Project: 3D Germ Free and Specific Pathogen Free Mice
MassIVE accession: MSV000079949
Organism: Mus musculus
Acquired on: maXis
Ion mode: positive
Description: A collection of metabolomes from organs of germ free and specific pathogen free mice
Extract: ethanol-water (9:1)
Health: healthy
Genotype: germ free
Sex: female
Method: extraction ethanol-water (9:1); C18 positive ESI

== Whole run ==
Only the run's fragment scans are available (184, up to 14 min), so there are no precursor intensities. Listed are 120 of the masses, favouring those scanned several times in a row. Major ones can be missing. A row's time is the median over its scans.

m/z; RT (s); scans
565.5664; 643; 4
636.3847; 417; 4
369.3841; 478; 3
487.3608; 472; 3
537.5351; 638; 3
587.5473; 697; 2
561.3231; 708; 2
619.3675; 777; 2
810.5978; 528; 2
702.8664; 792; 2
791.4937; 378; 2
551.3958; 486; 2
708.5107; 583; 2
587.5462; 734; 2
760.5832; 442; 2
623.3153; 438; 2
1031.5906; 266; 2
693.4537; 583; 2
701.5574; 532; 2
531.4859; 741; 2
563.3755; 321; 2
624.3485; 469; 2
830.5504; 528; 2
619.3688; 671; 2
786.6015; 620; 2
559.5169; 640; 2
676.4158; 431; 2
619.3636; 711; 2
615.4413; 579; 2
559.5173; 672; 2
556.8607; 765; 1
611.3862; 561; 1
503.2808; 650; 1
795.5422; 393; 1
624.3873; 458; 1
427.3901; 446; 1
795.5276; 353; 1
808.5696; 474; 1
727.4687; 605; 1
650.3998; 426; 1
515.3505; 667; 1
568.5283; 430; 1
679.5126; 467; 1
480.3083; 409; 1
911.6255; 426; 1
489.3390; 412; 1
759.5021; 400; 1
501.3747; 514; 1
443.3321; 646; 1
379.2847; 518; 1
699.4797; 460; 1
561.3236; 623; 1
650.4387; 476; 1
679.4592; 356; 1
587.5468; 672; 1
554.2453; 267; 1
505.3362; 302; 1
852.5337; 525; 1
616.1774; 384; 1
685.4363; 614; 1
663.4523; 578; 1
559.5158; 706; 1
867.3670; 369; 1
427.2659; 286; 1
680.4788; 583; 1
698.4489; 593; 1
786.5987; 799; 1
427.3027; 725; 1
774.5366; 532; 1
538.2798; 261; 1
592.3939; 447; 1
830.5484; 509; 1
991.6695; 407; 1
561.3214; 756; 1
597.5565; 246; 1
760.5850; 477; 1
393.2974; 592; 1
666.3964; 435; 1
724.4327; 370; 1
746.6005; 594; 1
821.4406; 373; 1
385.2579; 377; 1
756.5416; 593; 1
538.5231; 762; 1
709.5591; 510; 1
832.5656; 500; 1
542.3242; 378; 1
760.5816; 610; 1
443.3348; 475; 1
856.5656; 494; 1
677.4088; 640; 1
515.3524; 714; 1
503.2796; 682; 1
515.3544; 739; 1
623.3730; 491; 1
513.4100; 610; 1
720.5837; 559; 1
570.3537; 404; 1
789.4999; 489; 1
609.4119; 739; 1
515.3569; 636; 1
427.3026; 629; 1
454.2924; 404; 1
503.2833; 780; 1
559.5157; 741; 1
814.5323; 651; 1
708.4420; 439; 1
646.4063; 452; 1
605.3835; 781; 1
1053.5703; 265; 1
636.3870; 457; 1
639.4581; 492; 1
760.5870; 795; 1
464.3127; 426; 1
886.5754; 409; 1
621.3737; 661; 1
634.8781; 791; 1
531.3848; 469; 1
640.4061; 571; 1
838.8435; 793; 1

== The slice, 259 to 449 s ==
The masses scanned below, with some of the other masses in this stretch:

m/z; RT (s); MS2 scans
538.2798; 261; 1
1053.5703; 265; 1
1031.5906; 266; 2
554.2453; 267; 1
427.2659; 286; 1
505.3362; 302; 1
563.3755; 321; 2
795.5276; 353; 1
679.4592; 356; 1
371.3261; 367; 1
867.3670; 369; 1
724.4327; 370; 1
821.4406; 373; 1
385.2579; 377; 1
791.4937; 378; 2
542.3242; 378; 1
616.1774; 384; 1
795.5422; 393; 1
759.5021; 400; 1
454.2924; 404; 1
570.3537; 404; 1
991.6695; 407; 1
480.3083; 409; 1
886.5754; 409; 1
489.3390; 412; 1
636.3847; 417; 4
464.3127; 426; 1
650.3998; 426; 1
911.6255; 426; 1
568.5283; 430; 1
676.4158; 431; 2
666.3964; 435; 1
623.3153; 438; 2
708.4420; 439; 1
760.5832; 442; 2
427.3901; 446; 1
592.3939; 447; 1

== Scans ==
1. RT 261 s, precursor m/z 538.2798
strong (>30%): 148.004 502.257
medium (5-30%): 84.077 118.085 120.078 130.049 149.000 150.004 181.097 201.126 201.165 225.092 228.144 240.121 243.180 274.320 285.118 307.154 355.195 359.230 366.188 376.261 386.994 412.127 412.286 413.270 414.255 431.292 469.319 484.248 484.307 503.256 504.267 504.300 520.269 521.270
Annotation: Tentatively Taurocholic acid, CC(CCC(=O)NCCS(=O)(=O)O)C1CCC2C3C(O)CC4CC(O)CCC4(C)C3CC(O)C12C or a related isomer (C26H45NO7S, [M+Na]+). Class: Steroids and steroid derivatives.
Assigned peaks: 120.078: C6H11NNa+; 150.004: C3H4NO6+; 201.126: C12H18NaO+; 240.121: C10H19NNaO4+; 307.154: C17H23O5+; 355.195: C19H31O4S+ loss of C7H14NNaO3; 414.255: C24H39NaO2S+•; 520.269: C26H43NNaO6S+ loss of H2O

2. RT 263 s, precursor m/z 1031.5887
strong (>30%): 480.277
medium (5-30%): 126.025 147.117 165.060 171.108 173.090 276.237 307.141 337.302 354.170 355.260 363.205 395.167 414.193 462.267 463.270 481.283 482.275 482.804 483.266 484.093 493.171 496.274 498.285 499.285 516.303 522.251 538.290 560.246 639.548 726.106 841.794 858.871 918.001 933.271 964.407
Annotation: The ion is C52H91N2O14S2+.
Assigned peaks: 147.117: C11H15+; 276.237: C15H34NOS+; 354.170: C21H24NO4+; 355.260: C19H35N2O4+

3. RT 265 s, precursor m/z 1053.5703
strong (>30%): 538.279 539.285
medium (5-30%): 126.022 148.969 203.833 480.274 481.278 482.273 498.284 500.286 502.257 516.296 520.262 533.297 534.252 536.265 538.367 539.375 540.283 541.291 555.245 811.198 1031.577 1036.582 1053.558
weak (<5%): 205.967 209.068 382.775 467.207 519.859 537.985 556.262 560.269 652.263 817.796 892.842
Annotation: Elutes with scan 1, and together they fit one molecule, C26H45NO7S, as [M+Na]+ there and [2M+Na]+ here. So this ion is probably C52H90N2NaO14S2+.

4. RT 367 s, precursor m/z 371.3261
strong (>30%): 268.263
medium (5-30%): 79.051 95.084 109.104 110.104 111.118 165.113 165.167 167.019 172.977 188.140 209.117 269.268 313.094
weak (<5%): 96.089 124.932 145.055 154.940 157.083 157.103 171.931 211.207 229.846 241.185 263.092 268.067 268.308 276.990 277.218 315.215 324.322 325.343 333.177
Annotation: The ion is C21H43N2O3+.
Assigned peaks: 268.263: C17H34NO+ loss of C4H9NO2

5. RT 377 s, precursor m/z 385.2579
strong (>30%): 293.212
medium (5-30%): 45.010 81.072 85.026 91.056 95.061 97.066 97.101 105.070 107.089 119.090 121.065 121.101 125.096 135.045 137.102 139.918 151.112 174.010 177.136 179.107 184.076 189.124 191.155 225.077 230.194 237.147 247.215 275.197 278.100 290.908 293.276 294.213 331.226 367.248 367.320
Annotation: Likely formula C21H36O6 ([M+H]+, ion C21H37O6+).
Assigned peaks: 97.101: C7H13+; 105.070: C8H9+; 121.065: C8H9O+; 121.101: C9H13+; 125.096: C8H13O+; 135.045: C8H7O2+; 151.112: C10H15O+; 179.107: C11H15O2+; 293.212: C18H29O3+ loss of C3H8O3; 331.226: C21H31O3+ loss of 3 H2O; 367.248: C21H35O5+ loss of H2O

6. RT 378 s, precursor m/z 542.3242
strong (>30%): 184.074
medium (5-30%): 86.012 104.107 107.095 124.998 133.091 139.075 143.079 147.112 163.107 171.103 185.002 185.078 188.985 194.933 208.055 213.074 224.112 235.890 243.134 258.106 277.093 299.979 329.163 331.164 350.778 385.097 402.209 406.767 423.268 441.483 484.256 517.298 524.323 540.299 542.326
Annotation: Level 3: LPC 20:5 | C28H48NO7P | [M+H]+.
Assigned peaks: 104.107: C5H14NO+; 139.075: C8H11O2+; 243.134: C9H24O5P+; 542.326: C28H49NO7P+ (precursor)

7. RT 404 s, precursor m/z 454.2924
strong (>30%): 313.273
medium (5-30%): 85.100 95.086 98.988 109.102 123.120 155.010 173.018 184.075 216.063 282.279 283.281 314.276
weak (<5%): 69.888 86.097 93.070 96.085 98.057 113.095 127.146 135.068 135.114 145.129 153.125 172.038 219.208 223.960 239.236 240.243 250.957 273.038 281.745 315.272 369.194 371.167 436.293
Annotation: The ion is C21H45NO7P+. Class: Glycerophospholipids.
Assigned peaks: 85.100: C6H13+; 86.097: C5H12N+; 95.086: C7H11+; 109.102: C8H13+; 155.010: C3H8O5P+; 172.038: C3H11NO5P+; 216.063: C5H15NO6P+; 239.236: C16H31O+; 282.279: C18H36NO+ loss of C3H9O6P; 313.273: C19H37O3+ loss of C2H8NO4P

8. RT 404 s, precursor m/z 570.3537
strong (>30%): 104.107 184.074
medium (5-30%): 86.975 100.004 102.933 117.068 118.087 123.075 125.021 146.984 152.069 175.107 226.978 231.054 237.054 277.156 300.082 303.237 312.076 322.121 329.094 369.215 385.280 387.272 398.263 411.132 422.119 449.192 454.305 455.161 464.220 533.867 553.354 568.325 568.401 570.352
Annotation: Best ion formula, uncertain: C30H53NO7P+.

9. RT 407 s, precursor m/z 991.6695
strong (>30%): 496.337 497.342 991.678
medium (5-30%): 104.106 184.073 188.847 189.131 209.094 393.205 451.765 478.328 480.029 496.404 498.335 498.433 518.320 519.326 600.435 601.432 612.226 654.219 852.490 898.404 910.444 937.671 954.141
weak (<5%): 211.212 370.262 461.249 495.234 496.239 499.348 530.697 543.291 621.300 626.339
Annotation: The ion is C48H101N2O14P2+. A better scan would help confirm this.
Assigned peaks: 104.106: C5H14NO+; 209.094: C8H18O4P+; 370.262: C17H42NO3P2+; 478.328: C24H49NO6P+; 496.337: C24H51NO7P+; 991.678: C48H101N2O14P2+ (precursor)

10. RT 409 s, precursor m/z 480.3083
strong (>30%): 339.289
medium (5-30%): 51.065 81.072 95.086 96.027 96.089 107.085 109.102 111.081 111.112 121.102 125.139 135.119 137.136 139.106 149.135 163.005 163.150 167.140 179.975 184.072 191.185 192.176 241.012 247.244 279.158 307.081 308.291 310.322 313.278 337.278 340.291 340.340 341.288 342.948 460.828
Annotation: The ion is C23H47NO7P+.

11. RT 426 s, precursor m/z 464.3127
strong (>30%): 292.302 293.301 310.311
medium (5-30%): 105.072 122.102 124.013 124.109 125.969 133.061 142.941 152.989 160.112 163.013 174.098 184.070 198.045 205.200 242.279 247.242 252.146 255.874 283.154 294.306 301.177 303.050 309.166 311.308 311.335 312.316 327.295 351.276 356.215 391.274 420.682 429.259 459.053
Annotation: The ion is C23H47NO6P+.

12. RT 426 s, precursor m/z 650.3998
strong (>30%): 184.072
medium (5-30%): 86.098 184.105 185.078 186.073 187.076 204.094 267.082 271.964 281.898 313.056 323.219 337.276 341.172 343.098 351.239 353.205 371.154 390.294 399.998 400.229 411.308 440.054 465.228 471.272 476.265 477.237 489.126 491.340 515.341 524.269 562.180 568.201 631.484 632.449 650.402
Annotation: Best ion formula, uncertain: C32H61NO10P+. A better scan would help confirm this.
Assigned peaks: 187.076: C12H11O2+; 341.172: C14H30O7P+; 351.239: C17H35O7+; 411.308: C24H43O5+; 471.272: C21H44O9P+ loss of C11H17NO; 476.265: C19H43NO10P+ loss of C13H18; 650.402: C32H61NO10P+ (precursor)

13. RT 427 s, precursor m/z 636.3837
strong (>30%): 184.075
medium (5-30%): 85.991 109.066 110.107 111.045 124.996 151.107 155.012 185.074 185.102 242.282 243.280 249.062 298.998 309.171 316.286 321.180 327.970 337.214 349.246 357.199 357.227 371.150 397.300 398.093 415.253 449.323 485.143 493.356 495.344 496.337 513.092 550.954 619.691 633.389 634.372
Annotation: Best ion formula, uncertain: C31H59NO10P+.
Assigned peaks: 309.171: C17H25O5+; 316.286: C18H38NO3+; 337.214: C16H34O5P+; 357.227: C19H33O6+; 495.344: C25H52O7P+ loss of C6H7NO3

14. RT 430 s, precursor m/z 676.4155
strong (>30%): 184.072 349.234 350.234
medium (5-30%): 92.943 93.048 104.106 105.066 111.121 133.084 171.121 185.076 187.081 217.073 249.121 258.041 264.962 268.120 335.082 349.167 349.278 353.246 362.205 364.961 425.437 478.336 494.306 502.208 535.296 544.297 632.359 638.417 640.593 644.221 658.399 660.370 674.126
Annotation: A weak lead: PS 28:2, C34H62NO10P, [M+H]+. A better scan would help confirm this.
Assigned peaks: 104.106: C5H14NO+; 258.041: C13H8NO5+; 335.082: C20H16O3P+; 349.278: C25H35N+•; 350.234: C20H32NO4+; 425.437: C28H57O2+; 632.359: C31H55NO10P+ loss of C3H8

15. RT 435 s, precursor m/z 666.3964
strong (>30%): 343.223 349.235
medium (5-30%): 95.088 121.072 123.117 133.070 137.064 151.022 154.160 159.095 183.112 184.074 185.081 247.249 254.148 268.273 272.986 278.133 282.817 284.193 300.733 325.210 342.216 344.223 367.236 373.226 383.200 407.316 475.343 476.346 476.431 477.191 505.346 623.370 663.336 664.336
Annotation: Best ion formula, uncertain: C32H61NO11P+. A better scan would help confirm this.

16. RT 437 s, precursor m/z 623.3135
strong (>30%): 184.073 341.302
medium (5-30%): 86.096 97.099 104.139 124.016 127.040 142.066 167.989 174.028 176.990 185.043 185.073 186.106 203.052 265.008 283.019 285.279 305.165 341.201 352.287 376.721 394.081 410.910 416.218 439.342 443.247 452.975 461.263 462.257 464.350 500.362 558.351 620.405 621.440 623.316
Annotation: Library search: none. No formula scored well. Losses from the precursor: C6H10O5 to 461.263. Low-mass fragments fit 142.066 C10H8N+, 86.096 C5H12N+.

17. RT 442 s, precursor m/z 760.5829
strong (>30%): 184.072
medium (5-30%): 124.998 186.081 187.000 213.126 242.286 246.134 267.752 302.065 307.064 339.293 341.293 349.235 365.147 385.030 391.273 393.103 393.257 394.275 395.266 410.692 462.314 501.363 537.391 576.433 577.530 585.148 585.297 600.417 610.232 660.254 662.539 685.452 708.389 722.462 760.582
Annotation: phosphatidylcholine; PC 34:1; C42H82NO8P; [M+H]+.
Assigned peaks: 187.000: C3H8O7P+; 242.286: C16H36N+; 246.134: C11H20NO5+; 349.235: C21H33O4+; 394.275: C26H36NO2+; 537.391: C28H58O7P+; 577.530: C34H74O4P+ loss of C8H9NO4; 760.582: C42H83NO8P+ (precursor)

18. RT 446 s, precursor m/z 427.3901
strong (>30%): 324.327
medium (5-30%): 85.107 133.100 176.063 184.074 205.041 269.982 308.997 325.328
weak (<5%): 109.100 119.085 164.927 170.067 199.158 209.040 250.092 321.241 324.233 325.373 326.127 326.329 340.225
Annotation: Likely formula C25H50N2O3 ([M+H]+, ion C25H51N2O3+). A better scan would help confirm this.
Candidates for C25H50N2O3 [M+H]+, with the chance of each: 34% carboxymethyl-dimethyl-[3-(octadecanoylamino)propyl]azanium, CCCCCCCCCCCCCCCCCC(=O)NCCC[N+](C)(C)CC(=O)[O-]; 6% CC(C)CCCCCCCCCCCCCCC(=O)NCCC[N+](C)(C)CC(=O)[O-]; 60% other
Assigned peaks: 324.327: C21H42NO+ loss of C4H9NO2

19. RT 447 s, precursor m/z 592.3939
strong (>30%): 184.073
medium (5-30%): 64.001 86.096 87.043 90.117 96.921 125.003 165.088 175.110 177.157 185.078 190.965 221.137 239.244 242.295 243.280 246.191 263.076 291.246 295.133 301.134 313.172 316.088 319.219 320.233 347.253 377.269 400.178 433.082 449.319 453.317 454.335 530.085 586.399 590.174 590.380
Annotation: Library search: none. No formula scored well. Low-mass fragments fit 87.043 C4H7O2+, 86.096 C5H12N+.

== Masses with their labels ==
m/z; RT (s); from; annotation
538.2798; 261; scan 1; tentatively Taurocholic acid or an isomer, C26H45NO7S [M+Na]+
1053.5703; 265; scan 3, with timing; probably [2M+Na]+ of the molecule that gives 538.2798 (tentatively Taurocholic acid or an isomer)
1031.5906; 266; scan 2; C52H91N2O14S2+
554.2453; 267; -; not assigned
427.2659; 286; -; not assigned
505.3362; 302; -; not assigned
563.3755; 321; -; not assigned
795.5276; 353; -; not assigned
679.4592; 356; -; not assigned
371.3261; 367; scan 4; C21H43N2O3+
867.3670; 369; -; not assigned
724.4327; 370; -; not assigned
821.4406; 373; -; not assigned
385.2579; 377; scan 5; probably C21H36O6 [M+H]+
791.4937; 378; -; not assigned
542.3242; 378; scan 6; LPC 20:5, C28H48NO7P [M+H]+
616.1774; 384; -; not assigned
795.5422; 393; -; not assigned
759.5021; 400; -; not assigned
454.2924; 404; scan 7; C21H45NO7P+
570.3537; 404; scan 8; tentatively C30H53NO7P+
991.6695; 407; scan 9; probably C48H101N2O14P2+
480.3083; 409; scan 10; probably C23H47NO7P+
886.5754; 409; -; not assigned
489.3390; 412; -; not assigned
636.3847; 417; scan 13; tentatively C31H59NO10P+
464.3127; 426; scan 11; probably C23H47NO6P+
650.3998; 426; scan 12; tentatively C32H61NO10P+
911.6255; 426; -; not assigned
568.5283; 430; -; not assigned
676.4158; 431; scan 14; tentatively PS 28:2, C34H62NO10P [M+H]+
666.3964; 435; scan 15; tentatively C32H61NO11P+
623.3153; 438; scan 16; not assigned
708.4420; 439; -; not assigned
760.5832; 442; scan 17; PC 34:1, C42H82NO8P [M+H]+
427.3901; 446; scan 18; probably C25H50N2O3 [M+H]+
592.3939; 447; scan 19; not assigned

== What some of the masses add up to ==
- At 261 s, 2 masses probably come from one molecule, tentatively Taurocholic acid or an isomer (C26H45NO7S): 538.2798 [M+Na]+ and 1053.5703 [2M+Na]+.